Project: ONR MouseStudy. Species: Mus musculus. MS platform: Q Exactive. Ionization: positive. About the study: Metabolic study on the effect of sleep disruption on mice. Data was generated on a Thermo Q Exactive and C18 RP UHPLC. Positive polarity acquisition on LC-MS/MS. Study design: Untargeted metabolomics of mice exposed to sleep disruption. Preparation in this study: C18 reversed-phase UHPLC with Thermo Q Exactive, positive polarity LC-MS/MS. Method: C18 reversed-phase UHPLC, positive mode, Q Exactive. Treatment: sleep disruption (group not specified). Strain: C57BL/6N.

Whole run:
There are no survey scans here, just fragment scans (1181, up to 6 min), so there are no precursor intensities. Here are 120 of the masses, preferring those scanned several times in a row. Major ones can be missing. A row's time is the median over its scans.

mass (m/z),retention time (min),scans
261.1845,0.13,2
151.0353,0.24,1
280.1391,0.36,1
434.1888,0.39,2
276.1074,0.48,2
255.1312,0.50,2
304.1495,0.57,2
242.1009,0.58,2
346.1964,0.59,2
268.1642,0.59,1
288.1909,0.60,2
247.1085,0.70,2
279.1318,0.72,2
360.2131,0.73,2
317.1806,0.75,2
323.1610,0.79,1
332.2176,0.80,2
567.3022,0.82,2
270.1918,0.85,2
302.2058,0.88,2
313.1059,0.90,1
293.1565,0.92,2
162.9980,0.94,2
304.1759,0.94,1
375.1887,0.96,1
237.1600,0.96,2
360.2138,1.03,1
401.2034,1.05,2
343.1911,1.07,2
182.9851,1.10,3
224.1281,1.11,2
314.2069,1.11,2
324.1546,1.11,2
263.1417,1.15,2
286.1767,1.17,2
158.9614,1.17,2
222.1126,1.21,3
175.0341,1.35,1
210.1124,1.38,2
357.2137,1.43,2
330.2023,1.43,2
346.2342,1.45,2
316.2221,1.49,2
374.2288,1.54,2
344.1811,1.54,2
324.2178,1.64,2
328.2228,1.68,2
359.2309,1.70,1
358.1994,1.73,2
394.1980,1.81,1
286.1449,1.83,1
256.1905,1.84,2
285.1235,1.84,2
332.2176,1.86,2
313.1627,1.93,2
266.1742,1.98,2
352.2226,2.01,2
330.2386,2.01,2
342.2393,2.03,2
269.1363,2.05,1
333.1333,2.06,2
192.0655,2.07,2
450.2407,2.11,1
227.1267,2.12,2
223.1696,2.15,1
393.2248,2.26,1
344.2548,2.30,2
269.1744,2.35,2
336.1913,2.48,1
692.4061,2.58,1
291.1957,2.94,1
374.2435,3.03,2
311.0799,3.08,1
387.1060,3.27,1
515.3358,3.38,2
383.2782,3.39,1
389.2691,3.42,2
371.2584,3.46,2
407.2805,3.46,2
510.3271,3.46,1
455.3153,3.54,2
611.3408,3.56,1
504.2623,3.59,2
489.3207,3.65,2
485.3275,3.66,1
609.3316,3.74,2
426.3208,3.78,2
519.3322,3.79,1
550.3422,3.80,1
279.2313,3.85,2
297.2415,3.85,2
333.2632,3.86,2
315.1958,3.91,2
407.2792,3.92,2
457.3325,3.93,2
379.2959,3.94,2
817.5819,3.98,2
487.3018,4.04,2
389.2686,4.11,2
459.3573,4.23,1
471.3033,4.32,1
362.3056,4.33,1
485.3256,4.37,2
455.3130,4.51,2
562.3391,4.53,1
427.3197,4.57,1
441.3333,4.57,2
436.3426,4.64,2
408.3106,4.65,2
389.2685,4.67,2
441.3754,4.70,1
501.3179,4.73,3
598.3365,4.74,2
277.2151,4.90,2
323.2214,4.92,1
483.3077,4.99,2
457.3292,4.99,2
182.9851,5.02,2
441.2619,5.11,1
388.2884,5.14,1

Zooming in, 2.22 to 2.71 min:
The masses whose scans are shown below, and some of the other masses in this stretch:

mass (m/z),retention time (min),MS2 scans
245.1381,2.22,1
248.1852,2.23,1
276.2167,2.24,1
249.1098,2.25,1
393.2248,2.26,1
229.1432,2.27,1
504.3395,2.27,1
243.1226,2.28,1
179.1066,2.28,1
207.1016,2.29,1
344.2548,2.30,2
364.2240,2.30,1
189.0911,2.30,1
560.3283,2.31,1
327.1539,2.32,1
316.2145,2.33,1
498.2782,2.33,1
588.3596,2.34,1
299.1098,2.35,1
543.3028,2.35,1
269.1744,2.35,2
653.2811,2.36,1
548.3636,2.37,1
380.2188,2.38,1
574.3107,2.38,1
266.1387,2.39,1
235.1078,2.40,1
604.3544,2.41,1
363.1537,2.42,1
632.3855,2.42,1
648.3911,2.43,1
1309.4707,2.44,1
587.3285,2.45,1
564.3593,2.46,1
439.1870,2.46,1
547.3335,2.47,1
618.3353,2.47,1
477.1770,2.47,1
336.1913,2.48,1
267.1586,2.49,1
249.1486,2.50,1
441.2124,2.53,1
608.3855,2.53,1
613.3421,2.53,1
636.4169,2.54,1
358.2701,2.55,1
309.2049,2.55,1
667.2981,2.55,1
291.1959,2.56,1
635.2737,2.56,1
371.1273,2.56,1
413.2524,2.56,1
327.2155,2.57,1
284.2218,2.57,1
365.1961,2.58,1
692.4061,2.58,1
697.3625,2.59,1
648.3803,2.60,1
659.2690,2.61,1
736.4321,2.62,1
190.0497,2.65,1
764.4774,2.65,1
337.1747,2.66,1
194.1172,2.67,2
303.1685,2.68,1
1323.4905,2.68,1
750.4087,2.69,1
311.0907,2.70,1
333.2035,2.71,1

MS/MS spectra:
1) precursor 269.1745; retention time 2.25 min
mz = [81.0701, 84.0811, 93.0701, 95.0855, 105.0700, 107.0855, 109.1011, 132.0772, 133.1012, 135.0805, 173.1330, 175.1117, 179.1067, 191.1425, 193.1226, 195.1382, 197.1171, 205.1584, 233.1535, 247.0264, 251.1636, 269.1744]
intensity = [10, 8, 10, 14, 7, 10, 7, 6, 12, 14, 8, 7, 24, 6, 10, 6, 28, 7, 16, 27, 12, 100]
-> Neutral losses: H2O to 251.1636, 2 H2O to 233.1535, CH2O2 + H2O to 205.1584. Fragments with one fitting formula: 133.1012 C10H13+, 109.1011 C8H13+, 107.0855 C8H11+, 105.0700 C8H9+, 95.0855 C7H11+, 93.0701 C7H9+, 84.0811 C5H10N+, 81.0701 C6H9+. Formula: undetermined. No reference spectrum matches.

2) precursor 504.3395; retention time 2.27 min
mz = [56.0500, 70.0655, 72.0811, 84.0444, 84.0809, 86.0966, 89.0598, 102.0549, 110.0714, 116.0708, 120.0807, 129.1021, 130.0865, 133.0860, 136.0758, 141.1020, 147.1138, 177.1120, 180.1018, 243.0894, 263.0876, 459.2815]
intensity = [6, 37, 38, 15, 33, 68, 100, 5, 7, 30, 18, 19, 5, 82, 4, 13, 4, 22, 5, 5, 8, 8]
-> Ion formula probably C22H50NO11+. (p = 0.70).
Peaks:
  m/z 459.2815 C20H43O11+ loss of C2H7N
  m/z 180.1018 C10H14NO2+
  m/z 177.1120 C8H17O4+
  m/z 133.0860 C6H13O3+
  m/z 89.0598 C4H9O2+

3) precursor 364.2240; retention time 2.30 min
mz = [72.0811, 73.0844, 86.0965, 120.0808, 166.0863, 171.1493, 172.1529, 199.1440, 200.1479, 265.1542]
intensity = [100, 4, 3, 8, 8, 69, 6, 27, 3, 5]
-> Likely Val-Val-Phe, CC(C)C(N)C(=O)NC(C(=O)NC(Cc1ccccc1)C(=O)O)C(C)C or a close isomer (C19H29N3O4, [M+H]+). (p = 0.76).
Peaks:
  m/z 265.1542 C14H21N2O3+ loss of C5H9NO
  m/z 199.1440 C10H19N2O2+ loss of C9H11NO2
  m/z 171.1493 C9H19N2O+ loss of C10H11NO3
  m/z 166.0863 C9H12NO2+ loss of C10H18N2O2
  m/z 120.0808 C8H10N+
  m/z 72.0811 C4H10N+

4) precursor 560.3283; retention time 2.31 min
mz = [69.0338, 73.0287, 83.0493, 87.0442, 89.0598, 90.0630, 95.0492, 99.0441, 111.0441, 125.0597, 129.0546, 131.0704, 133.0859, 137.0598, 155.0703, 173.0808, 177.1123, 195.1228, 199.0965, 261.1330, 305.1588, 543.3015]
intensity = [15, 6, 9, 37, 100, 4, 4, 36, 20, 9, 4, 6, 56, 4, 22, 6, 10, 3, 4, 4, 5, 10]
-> Ion C24H50NO13+, likely [M+NH4]+ of C24H46O13; structure open. (p = 0.98).
Peaks:
  m/z 543.3015 C24H47O13+ loss of NH3
  m/z 305.1588 C14H25O7+
  m/z 199.0965 C10H15O4+
  m/z 177.1123 C8H17O4+
  m/z 173.0808 C8H13O4+
  m/z 155.0703 C8H11O3+
  m/z 137.0598 C8H9O2+
  m/z 133.0859 C6H13O3+
  m/z 131.0704 C6H11O3+
  m/z 129.0546 C6H9O3+
  m/z 125.0597 C7H9O2+
  m/z 111.0441 C6H7O2+
  m/z 99.0441 C5H7O2+
  m/z 89.0598 C4H9O2+
  m/z 87.0442 C4H7O2+
  m/z 83.0493 C5H7O+
  m/z 73.0287 C3H5O2+
  m/z 69.0338 C4H5O+

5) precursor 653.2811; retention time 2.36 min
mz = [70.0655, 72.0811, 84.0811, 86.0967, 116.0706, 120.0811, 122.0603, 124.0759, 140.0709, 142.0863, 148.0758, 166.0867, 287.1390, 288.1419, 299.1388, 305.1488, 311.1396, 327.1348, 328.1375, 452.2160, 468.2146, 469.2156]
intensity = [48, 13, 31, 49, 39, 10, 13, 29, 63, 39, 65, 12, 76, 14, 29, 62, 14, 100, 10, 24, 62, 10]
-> Ion C36H40F3N2O6+; neutral C36H39F3N2O6, RDBE 17; structure open.
Peaks:
  m/z 148.0758 C9H10NO+
  m/z 142.0863 C7H12NO2+
  m/z 116.0706 C5H10NO2+
  m/z 86.0967 C5H12N+
  m/z 84.0811 C5H10N+
  m/z 72.0811 C4H10N+
  m/z 70.0655 C4H8N+

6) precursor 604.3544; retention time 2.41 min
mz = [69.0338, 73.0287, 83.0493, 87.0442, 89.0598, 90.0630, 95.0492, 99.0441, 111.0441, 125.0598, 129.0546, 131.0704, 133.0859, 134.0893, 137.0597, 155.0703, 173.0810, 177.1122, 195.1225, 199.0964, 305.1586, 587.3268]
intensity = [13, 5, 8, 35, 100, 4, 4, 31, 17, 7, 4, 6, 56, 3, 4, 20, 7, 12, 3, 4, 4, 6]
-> Ion C26H54NO14+, likely [M+NH4]+ of C26H50O14; structure open. (p = 0.96).
Peaks:
  m/z 587.3268 C26H51O14+ loss of NH3
  m/z 177.1122 C8H17O4+
  m/z 173.0810 C8H13O4+
  m/z 155.0703 C8H11O3+
  m/z 133.0859 C6H13O3+
  m/z 131.0704 C6H11O3+
  m/z 129.0546 C6H9O3+
  m/z 125.0598 C7H9O2+
  m/z 111.0441 C6H7O2+
  m/z 99.0441 C5H7O2+
  m/z 89.0598 C4H9O2+
  m/z 87.0442 C4H7O2+
  m/z 83.0493 C5H7O+
  m/z 73.0287 C3H5O2+
  m/z 69.0338 C4H5O+

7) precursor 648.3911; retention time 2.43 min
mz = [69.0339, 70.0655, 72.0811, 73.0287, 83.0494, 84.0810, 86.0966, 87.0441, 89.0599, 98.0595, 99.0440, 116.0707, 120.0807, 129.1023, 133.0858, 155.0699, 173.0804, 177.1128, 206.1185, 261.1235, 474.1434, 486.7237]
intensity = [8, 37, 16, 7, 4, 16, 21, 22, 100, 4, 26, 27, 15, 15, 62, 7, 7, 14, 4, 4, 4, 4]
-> Fragments with one fitting formula: 120.0807 C8H10N+, 116.0707 C5H10NO2+, 89.0599 C4H9O2+, 87.0441 C4H7O2+, 86.0966 C5H12N+, 84.0810 C5H10N+, 73.0287 C3H5O2+, 72.0811 C4H10N+, 70.0655 C4H8N+, 69.0339 C4H5O+. Formula: undetermined. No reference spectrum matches. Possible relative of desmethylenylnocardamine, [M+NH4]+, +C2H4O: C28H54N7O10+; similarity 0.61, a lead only.

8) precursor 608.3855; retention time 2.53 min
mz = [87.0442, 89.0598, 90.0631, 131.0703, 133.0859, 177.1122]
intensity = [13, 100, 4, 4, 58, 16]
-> Formula C26H54O14, ion [M+NH4]+. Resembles HO-PEG13-OH (O(CCOCCOCCOCCOCCO)CCOCCOCCOCCOCCOCCOCCOCCO) but not peak for peak; possibly an isomer.
Peaks:
  m/z 177.1122 C8H17O4+
  m/z 133.0859 C6H13O3+
  m/z 89.0598 C4H9O2+
  m/z 87.0442 C4H7O2+

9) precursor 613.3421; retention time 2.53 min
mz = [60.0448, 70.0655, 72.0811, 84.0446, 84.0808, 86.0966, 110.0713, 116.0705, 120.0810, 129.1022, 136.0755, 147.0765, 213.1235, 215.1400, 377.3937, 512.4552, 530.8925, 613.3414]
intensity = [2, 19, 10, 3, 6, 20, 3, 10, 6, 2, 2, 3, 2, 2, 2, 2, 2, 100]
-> Appears at about the same time as scan 8, and together they fit one molecule, C26H54O14, as [M+NH4]+ there and [M+Na]+ here. Going by this scan only: Fragments with one fitting formula: 147.0765 C5H11N2O3+, 120.0810 C8H10N+, 116.0705 C5H10NO2+, 86.0966 C5H12N+, 84.0808 C5H10N+, 84.0446 C4H6NO+, 72.0811 C4H10N+, 70.0655 C4H8N+, 60.0448 C2H6NO+. Formula: undetermined. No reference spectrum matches.

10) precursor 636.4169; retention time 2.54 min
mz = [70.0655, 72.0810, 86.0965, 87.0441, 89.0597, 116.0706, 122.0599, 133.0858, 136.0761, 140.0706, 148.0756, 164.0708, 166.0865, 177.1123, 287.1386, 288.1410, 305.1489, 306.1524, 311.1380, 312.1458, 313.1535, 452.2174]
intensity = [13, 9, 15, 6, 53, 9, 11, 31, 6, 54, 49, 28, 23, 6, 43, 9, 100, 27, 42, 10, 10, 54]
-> Ion formula probably C28H62NO14+. This spectrum alone may not be enough to confirm it. (p = 0.60).
Peaks:
  m/z 312.1458 C15H22NO6+
  m/z 311.1380 C15H21NO6+•
  m/z 177.1123 C8H17O4+
  m/z 166.0865 C9H12NO2+
  m/z 164.0708 C9H10NO2+
  m/z 133.0858 C6H13O3+
  m/z 89.0597 C4H9O2+
  m/z 87.0441 C4H7O2+

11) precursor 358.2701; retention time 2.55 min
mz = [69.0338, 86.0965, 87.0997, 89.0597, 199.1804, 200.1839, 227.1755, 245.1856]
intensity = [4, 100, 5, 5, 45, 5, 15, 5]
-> Ion C18H36N3O4+, likely [M+H]+ of C18H35N3O4; structure open. (p = 0.98).
Peaks:
  m/z 245.1856 C12H25N2O3+ loss of C6H11NO
  m/z 227.1755 C12H23N2O2+ loss of C6H13NO2
  m/z 199.1804 C11H23N2O+ loss of C7H13NO3
  m/z 86.0965 C5H12N+
Structure candidates for C18H35N3O4 [M+H]+, most likely first:
  Leu-leu-leu, CC(C)CC(N)C(=O)NC(CC(C)C)C(=O)NC(CC(C)C)C(=O)O: 15%
  Ile-Ile-Ile, CCC(C)C(N)C(=O)NC(C(=O)NC(C(=O)O)C(C)CC)C(C)CC: 4%
  not listed: 81%

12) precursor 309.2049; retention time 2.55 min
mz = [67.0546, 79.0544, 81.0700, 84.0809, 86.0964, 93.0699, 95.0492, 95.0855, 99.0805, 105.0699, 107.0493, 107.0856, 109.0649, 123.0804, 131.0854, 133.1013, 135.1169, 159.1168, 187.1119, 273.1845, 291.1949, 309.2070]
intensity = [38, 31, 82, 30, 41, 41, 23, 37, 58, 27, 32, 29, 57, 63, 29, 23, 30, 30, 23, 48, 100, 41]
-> Neutral losses: H2O to 291.1949, 2 H2O to 273.1845. Fragments with one fitting formula: 159.1168 C12H15+, 135.1169 C10H15+, 133.1013 C10H13+, 131.0854 C10H11+, 107.0856 C8H11+, 107.0493 C7H7O+, 105.0699 C8H9+, 95.0855 C7H11+, 93.0699 C7H9+, 86.0964 C5H12N+, 84.0809 C5H10N+, 81.0700 C6H9+, 79.0544 C6H7+, 67.0546 C5H7+. Formula: undetermined. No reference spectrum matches.

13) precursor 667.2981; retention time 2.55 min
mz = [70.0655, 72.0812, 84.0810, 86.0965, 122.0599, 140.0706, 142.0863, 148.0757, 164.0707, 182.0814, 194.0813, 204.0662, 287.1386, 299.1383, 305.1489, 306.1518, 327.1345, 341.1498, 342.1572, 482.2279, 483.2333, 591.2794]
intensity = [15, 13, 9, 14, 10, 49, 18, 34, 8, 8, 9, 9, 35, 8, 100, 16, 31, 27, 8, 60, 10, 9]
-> Ion C34H43N4O10+, likely [M+H]+ of C34H42N4O10; structure open. (p = 0.75).
Peaks:
  m/z 591.2794 C32H39N4O7+ loss of C2H4O3
  m/z 482.2279 C26H32N3O6+ loss of C8H11NO4
  m/z 341.1498 C19H21N2O4+
  m/z 327.1345 C18H19N2O4+
  m/z 305.1489 C16H21N2O4+
  m/z 299.1383 C17H19N2O3+
  m/z 287.1386 C16H19N2O3+
  m/z 204.0662 C11H10NO3+
  m/z 194.0813 C10H12NO3+
  m/z 182.0814 C9H12NO3+
  m/z 164.0707 C9H10NO2+
  m/z 148.0757 C9H10NO+
  m/z 142.0863 C7H12NO2+
  m/z 140.0706 C7H10NO2+
  m/z 122.0599 C7H8NO+
  m/z 86.0965 C5H12N+
  m/z 84.0810 C5H10N+
  m/z 72.0812 C4H10N+
  m/z 70.0655 C4H8N+
Structure candidates for C34H42N4O10 [M+H]+, most likely first:
  COC(=O)C1C(=O)c2c([nH]c(CC3NC(=O)C(C)=C3CCO)c2C)C1c1[nH]c(CC2NC(=O)C(C(O)CO)=C2C)c(C)c1CCC(=O)O (in silico): 7%
  Cc1c(C=O)[nH]c(Cc2[nH]c3c(c2C)C(=O)C(C(=O)O)C3c2[nH]c(CC3NC(=O)C(C(O)CO)C3C)c(C)c2CCC(=O)O)c1CCO (in silico): 3%
  not listed: 90%

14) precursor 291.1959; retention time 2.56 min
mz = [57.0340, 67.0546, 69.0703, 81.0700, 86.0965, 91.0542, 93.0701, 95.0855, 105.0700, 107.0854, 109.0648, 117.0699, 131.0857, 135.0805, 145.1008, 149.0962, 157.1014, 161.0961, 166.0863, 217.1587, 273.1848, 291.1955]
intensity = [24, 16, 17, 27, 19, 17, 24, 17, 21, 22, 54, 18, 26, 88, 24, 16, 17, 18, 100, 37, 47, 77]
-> Neutral losses: H2O to 273.1848. Fragments with one fitting formula: 157.1014 C12H13+, 149.0962 C10H13O+, 145.1008 C11H13+, 131.0857 C10H11+, 117.0699 C9H9+, 107.0854 C8H11+, 105.0700 C8H9+, 95.0855 C7H11+, 93.0701 C7H9+, 91.0542 C7H7+, 86.0965 C5H12N+, 81.0700 C6H9+, 69.0703 C5H9+, 67.0546 C5H7+, 57.0340 C3H5O+. Formula: undetermined. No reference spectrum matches.

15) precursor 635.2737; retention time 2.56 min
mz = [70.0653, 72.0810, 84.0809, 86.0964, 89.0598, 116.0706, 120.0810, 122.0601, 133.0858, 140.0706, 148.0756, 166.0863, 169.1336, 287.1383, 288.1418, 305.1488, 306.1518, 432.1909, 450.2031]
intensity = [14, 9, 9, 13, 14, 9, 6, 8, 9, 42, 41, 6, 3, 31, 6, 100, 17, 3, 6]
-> Ion C33H39N4O9+, likely [M+H]+ of C33H38N4O9; structure open. A better scan would help confirm this. (p = 0.77).
Peaks:
  m/z 450.2031 C25H28N3O5+ loss of C8H11NO4
  m/z 305.1488 C16H21N2O4+
  m/z 287.1383 C16H19N2O3+
  m/z 166.0863 C9H12NO2+
  m/z 148.0756 C9H10NO+
  m/z 140.0706 C7H10NO2+
  m/z 122.0601 C7H8NO+
  m/z 120.0810 C8H10N+
  m/z 116.0706 C5H10NO2+
  m/z 86.0964 C5H12N+
  m/z 84.0809 C5H10N+
  m/z 72.0810 C4H10N+
  m/z 70.0653 C4H8N+

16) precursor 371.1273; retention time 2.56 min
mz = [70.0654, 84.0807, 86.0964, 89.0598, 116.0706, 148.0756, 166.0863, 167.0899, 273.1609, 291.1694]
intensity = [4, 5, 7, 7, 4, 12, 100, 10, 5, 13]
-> Neutral losses: SO3 to 291.1694. Fragments with one fitting formula: 89.0598 C4H9O2+, 86.0964 C5H12N+. Tentative formulas, best first: C16H23N2O6S+ 0.42. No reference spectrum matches.

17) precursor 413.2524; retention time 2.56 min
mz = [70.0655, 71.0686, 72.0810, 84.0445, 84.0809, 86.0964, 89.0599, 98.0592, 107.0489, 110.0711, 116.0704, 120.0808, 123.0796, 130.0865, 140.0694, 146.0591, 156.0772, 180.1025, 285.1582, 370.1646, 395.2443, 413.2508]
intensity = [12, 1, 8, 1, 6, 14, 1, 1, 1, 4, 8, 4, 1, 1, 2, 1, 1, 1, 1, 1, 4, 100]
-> Fragments with one fitting formula: 130.0865 C6H12NO2+, 120.0808 C8H10N+, 116.0704 C5H10NO2+, 110.0711 C5H8N3+, 89.0599 C4H9O2+, 86.0964 C5H12N+, 84.0809 C5H10N+, 84.0445 C4H6NO+, 72.0810 C4H10N+, 70.0655 C4H8N+. Tentative formulas, best first: C23H33N4O3+ 0.13. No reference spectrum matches.

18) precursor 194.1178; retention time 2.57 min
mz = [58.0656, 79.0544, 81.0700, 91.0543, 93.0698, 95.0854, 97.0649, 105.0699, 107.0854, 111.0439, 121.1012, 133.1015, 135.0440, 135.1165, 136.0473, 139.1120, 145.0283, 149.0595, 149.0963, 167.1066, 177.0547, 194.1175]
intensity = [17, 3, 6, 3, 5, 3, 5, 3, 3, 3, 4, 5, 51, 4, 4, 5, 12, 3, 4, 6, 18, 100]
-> Ion formula probably C11H16NO2+. (p = 0.79).
Peaks:
  m/z 194.1175 precursor
  m/z 167.1066 C10H15O2+ loss of HCN
  m/z 149.0963 C10H13O+ loss of CH3NO
  m/z 149.0595 C9H9O2+ loss of C2H7N
  m/z 139.1120 C9H15O+ loss of C2HNO
  m/z 135.1165 C10H15+ loss of CHNO2
  m/z 135.0440 C8H7O2+ loss of C3H9N
  m/z 133.1015 C10H13+ loss of CH3NO2
  m/z 121.1012 C9H13+ loss of C2H3NO2
  m/z 111.0439 C6H7O2+ loss of C5H9N
  m/z 107.0854 C8H11+ loss of C3H5NO2
  m/z 105.0699 C8H9+ loss of C3H7NO2
  m/z 97.0649 C6H9O+ loss of C5H7NO
  m/z 95.0854 C7H11+ loss of C4H5NO2
  m/z 93.0698 C7H9+ loss of C4H7NO2
  m/z 91.0543 C7H7+ loss of C4H9NO2
  m/z 81.0700 C6H9+ loss of C5H7NO2
  m/z 79.0544 C6H7+ loss of C5H9NO2
  m/z 58.0656 C3H8N+ loss of C8H8O2
Structure candidates for C11H16NO2 [M]+, most likely first:
  (4-carboxyphenyl)methyl-trimethylazanium, C[N+](C)(C)Cc1ccc(C(=O)O)cc1: 16%
  not listed: 84%

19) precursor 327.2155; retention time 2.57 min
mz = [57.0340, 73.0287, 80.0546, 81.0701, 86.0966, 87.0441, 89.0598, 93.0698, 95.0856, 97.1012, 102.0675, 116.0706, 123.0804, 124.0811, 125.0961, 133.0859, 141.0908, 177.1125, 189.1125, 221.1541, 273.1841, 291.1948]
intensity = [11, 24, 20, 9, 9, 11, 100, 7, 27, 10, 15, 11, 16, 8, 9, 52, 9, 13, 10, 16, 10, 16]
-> Ion C18H31O5+, likely [M+H]+ of C18H30O5; structure open. (p = 0.76).
Peaks:
  m/z 291.1948 C18H27O3+ loss of 2 H2O
  m/z 273.1841 C18H25O2+ loss of 3 H2O
  m/z 221.1541 C14H21O2+ loss of C4H10O3
  m/z 189.1125 C9H17O4+ loss of C9H14O
  m/z 141.0908 C8H13O2+ loss of C10H18O3
  m/z 125.0961 C8H13O+
  m/z 123.0804 C8H11O+
  m/z 97.1012 C7H13+
  m/z 95.0856 C7H11+
  m/z 93.0698 C7H9+
  m/z 87.0441 C4H7O2+
  m/z 81.0701 C6H9+
  m/z 73.0287 C3H5O2+
  m/z 57.0340 C3H5O+

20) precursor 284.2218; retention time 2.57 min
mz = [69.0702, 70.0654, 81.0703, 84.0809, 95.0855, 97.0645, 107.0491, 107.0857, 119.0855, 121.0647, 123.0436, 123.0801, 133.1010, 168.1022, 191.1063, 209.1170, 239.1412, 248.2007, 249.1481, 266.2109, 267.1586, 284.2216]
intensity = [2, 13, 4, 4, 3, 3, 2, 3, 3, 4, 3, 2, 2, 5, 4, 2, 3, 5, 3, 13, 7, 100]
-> Ion C16H30NO3+, likely [M+H]+ of C16H29NO3; structure open. (p = 0.72).
Peaks:
  m/z 284.2216 precursor
  m/z 266.2109 C16H28NO2+ loss of H2O
  m/z 248.2007 C16H26NO+ loss of 2 H2O
  m/z 168.1022 C9H14NO2+ loss of C7H16O
  m/z 133.1010 C10H13+
  m/z 123.0801 C8H11O+ loss of C8H19NO2
  m/z 123.0436 C7H7O2+
  m/z 121.0647 C8H9O+
  m/z 119.0855 C9H11+
  m/z 107.0857 C8H11+ loss of C8H19NO3
  m/z 107.0491 C7H7O+
  m/z 97.0645 C6H9O+ loss of C10H21NO2
  m/z 95.0855 C7H11+ loss of C9H19NO3
  m/z 84.0809 C5H10N+
  m/z 81.0703 C6H9+
  m/z 70.0654 C4H8N+
  m/z 69.0702 C5H9+

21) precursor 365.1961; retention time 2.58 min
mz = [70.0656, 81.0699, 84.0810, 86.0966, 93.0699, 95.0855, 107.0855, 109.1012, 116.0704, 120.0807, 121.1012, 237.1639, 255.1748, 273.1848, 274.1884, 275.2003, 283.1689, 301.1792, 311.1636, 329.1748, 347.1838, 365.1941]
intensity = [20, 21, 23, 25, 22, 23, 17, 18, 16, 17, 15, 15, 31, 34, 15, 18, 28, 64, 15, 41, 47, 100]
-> Neutral losses: 2 H2O to 329.1748, 3 H2O to 311.1636, CH2O2 + H2O to 301.1792. Fragments with one fitting formula: 121.1012 C9H13+, 120.0807 C8H10N+, 116.0704 C5H10NO2+, 109.1012 C8H13+, 107.0855 C8H11+, 95.0855 C7H11+, 93.0699 C7H9+, 86.0966 C5H12N+, 84.0810 C5H10N+, 81.0699 C6H9+, 70.0656 C4H8N+. Formula: undetermined. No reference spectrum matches.

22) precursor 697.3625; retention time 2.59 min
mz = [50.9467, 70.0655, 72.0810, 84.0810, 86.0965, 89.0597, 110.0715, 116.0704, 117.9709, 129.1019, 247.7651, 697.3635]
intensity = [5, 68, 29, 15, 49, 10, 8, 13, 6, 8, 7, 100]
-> Fragments with one fitting formula: 116.0704 C5H10NO2+, 89.0597 C4H9O2+, 86.0965 C5H12N+, 84.0810 C5H10N+, 72.0810 C4H10N+, 70.0655 C4H8N+. Formula: undetermined. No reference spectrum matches.

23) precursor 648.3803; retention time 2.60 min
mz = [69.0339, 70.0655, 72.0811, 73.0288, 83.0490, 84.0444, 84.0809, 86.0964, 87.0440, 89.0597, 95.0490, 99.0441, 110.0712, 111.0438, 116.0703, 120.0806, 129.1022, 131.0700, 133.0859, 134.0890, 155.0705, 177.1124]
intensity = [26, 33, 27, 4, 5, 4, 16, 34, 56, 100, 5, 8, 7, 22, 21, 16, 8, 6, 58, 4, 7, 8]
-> Ion formula probably C28H58NO15+. (p = 0.88).
Peaks:
  m/z 177.1124 C8H17O4+
  m/z 155.0705 C8H11O3+
  m/z 133.0859 C6H13O3+
  m/z 131.0700 C6H11O3+
  m/z 111.0438 C6H7O2+
  m/z 99.0441 C5H7O2+
  m/z 95.0490 C6H7O+
  m/z 89.0597 C4H9O2+
  m/z 87.0440 C4H7O2+
  m/z 83.0490 C5H7O+
  m/z 73.0288 C3H5O2+
  m/z 69.0339 C4H5O+

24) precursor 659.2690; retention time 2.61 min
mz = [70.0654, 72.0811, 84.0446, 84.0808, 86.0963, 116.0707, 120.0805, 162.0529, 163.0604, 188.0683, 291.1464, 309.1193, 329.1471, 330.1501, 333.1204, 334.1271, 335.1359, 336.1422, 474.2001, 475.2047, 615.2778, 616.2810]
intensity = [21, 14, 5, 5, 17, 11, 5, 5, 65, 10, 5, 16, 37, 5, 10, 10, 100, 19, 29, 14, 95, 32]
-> Ion formula probably C33H40N4NaO9+. (p = 0.74).
Peaks:
  m/z 615.2778 C32H40N4NaO7+ loss of CO2
  m/z 188.0683 C9H11NNaO2+
  m/z 163.0604 C6H11O5+
  m/z 162.0529 C7H9NNaO2+
  m/z 120.0805 C8H10N+
  m/z 116.0707 C5H10NO2+
  m/z 86.0963 C5H12N+
  m/z 84.0808 C5H10N+
  m/z 84.0446 C4H6NO+
  m/z 72.0811 C4H10N+
  m/z 70.0654 C4H8N+

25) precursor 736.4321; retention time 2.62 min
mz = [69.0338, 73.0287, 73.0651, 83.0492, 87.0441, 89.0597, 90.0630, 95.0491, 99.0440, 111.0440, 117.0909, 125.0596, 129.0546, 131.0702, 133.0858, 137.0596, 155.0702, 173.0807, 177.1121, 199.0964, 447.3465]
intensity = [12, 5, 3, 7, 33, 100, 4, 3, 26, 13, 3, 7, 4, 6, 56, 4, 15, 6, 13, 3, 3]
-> Ion C32H66NO17+, likely [M+NH4]+ of C32H62O17; structure open. (p = 0.88).
Peaks:
  m/z 177.1121 C8H17O4+
  m/z 173.0807 C8H13O4+
  m/z 155.0702 C8H11O3+
  m/z 133.0858 C6H13O3+
  m/z 131.0702 C6H11O3+
  m/z 125.0596 C7H9O2+
  m/z 111.0440 C6H7O2+
  m/z 99.0440 C5H7O2+
  m/z 89.0597 C4H9O2+
  m/z 87.0441 C4H7O2+
  m/z 83.0492 C5H7O+
  m/z 73.0287 C3H5O2+
  m/z 69.0338 C4H5O+
Structure candidates for C32H62O17 [M+NH4]+, most likely first:
  OCCOCCOCCOCCOCCOCCOCCOC1COC2C(OCCOCCOCCOCCOCCOCCO)COC12 (in silico): 12%
  not listed: 88%

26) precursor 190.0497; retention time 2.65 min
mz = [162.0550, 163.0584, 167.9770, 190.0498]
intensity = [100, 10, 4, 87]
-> Likely Kynurenic acid, O=C(O)c1cc(=O)c2ccccc2[nH]1 or a close isomer (C10H7NO3, [M+H]+). (p = 0.76).
Peaks:
  m/z 190.0498 precursor
  m/z 162.0550 C9H8NO2+ loss of CO
Structure candidates for C10H7NO3 [M+H]+, most likely first:
  Kynurenic acid, O=C(O)c1cc(=O)c2ccccc2[nH]1: 38%
  not listed: 62%

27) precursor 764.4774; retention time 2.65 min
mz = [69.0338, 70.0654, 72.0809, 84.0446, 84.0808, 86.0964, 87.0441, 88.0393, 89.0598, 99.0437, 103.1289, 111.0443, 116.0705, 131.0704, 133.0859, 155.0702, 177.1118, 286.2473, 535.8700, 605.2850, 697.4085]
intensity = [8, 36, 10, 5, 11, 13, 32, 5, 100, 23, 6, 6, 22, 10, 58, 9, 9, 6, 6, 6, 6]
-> Fragments with one fitting formula: 131.0704 C6H11O3+, 116.0705 C5H10NO2+, 111.0443 C6H7O2+, 89.0598 C4H9O2+, 88.0393 C3H6NO2+, 87.0441 C4H7O2+, 86.0964 C5H12N+, 84.0808 C5H10N+, 84.0446 C4H6NO+, 72.0809 C4H10N+, 70.0654 C4H8N+, 69.0338 C4H5O+. Formula: undetermined. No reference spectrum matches.

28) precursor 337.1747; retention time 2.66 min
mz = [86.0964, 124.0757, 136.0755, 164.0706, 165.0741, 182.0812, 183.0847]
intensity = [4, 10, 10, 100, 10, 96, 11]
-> Ion C17H25N2O5+, likely [M+H]+ of C17H24N2O5; structure open. A better scan would help confirm this. (p = 0.76).
Peaks:
  m/z 182.0812 C9H12NO3+ loss of C8H13NO2
  m/z 164.0706 C9H10NO2+ loss of C8H15NO3
  m/z 136.0755 C8H10NO+
  m/z 124.0757 C7H10NO+

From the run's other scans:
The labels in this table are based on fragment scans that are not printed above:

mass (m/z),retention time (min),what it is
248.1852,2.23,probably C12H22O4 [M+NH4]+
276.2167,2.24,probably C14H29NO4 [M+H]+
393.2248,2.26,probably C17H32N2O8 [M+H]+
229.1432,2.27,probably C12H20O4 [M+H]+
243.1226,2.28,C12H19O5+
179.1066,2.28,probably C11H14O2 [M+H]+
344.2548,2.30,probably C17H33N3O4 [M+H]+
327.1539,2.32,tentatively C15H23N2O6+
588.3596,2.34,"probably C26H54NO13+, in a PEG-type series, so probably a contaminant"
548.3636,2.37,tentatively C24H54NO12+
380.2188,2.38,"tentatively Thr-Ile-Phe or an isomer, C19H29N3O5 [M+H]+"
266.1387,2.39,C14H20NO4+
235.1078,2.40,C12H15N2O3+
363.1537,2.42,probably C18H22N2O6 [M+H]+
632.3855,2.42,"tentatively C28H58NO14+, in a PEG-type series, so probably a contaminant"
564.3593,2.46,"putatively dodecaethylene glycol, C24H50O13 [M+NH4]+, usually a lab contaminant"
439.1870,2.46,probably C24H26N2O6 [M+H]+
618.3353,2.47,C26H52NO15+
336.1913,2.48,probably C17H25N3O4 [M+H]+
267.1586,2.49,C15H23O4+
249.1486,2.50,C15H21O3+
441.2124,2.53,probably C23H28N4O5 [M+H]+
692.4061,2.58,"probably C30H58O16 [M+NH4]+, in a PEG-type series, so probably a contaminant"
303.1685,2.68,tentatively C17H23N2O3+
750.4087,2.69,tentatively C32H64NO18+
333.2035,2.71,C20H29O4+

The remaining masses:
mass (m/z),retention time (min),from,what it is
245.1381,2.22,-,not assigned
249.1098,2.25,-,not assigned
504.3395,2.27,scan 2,tentatively C22H50NO11+
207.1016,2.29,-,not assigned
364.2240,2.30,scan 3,"likely Val-Val-Phe or an isomer, C19H29N3O4 [M+H]+"
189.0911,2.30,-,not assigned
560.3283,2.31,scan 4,"probably C24H46O13 [M+NH4]+, in a PEG-type series, so probably a contaminant"
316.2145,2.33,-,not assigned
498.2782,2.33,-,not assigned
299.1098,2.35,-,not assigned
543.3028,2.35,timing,"probably [M+H]+ of the molecule that gives 560.3283 (C24H46O13), in a PEG-type series, so probably a contaminant"
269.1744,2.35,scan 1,not assigned
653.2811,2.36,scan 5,C36H40F3N2O6+
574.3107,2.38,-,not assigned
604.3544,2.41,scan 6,"probably C26H50O14 [M+NH4]+, in a PEG-type series, so probably a contaminant"
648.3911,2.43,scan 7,not assigned
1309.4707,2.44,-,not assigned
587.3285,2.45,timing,"probably [M+H]+ of the molecule that gives 604.3544 (C26H50O14), in a PEG-type series, so probably a contaminant"
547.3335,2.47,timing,"probably [M+H]+ of the molecule that gives 564.3593 (putatively dodecaethylene glycol), usually a lab contaminant"
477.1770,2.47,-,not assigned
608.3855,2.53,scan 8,"tentatively HO-PEG13-OH or an isomer, C26H54O14 [M+NH4]+, usually a lab contaminant"
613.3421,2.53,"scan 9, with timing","probably [M+Na]+ of the molecule that gives 608.3855 (tentatively HO-PEG13-OH or an isomer), usually a lab contaminant"
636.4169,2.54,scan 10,tentatively C28H62NO14+
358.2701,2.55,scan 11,probably C18H35N3O4 [M+H]+
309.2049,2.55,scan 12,not assigned
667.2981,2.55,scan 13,probably C34H42N4O10 [M+H]+
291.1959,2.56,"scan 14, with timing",probably [M+H-2H2O]+ of the molecule that gives 327.2155 (C18H30O5)
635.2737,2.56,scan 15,probably C33H38N4O9 [M+H]+
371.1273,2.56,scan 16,not assigned
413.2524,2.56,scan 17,not assigned
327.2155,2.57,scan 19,probably C18H30O5 [M+H]+
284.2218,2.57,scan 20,probably C16H29NO3 [M+H]+
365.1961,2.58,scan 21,not assigned
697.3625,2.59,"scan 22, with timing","probably [M+Na]+ of the molecule that gives 692.4061 (C30H58O16), in a PEG-type series, so probably a contaminant"
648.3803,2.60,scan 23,"tentatively C28H58NO15+, in a PEG-type series, so probably a contaminant"
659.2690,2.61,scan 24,tentatively C33H40N4NaO9+
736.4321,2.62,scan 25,"probably C32H62O17 [M+NH4]+, in a PEG-type series, so probably a contaminant"
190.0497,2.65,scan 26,"likely Kynurenic acid or an isomer, C10H7NO3 [M+H]+"
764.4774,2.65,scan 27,not assigned
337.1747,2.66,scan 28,probably C17H24N2O5 [M+H]+
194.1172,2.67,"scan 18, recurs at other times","tentatively C11H16NO2+ (perhaps background, or a peak's tail)"
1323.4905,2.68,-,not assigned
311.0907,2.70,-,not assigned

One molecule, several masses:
- At 2.31 min, 2 masses probably come from one molecule, C24H46O13, in a PEG-type series, so probably a contaminant: 560.3283 [M+NH4]+ and 543.3028 [M+H]+.
- At 2.41 min, 2 masses probably come from one molecule, C26H50O14, in a PEG-type series, so probably a contaminant: 604.3544 [M+NH4]+ and 587.3285 [M+H]+.
- At 2.46 min, 2 masses probably come from one molecule, putatively dodecaethylene glycol (C24H50O13), usually a lab contaminant: 564.3593 [M+NH4]+ and 547.3335 [M+H]+.
- At 2.53 min, 2 masses probably come from one molecule, tentatively HO-PEG13-OH or an isomer (C26H54O14), usually a lab contaminant: 608.3855 [M+NH4]+ and 613.3421 [M+Na]+.
- At 2.57 min, 2 masses probably come from one molecule, C18H30O5: 327.2155 [M+H]+ and 291.1959 [M+H-2H2O]+.
- At 2.58 min, 2 masses probably come from one molecule, C30H58O16, in a PEG-type series, so probably a contaminant: 692.4061 [M+NH4]+ and 697.3625 [M+Na]+.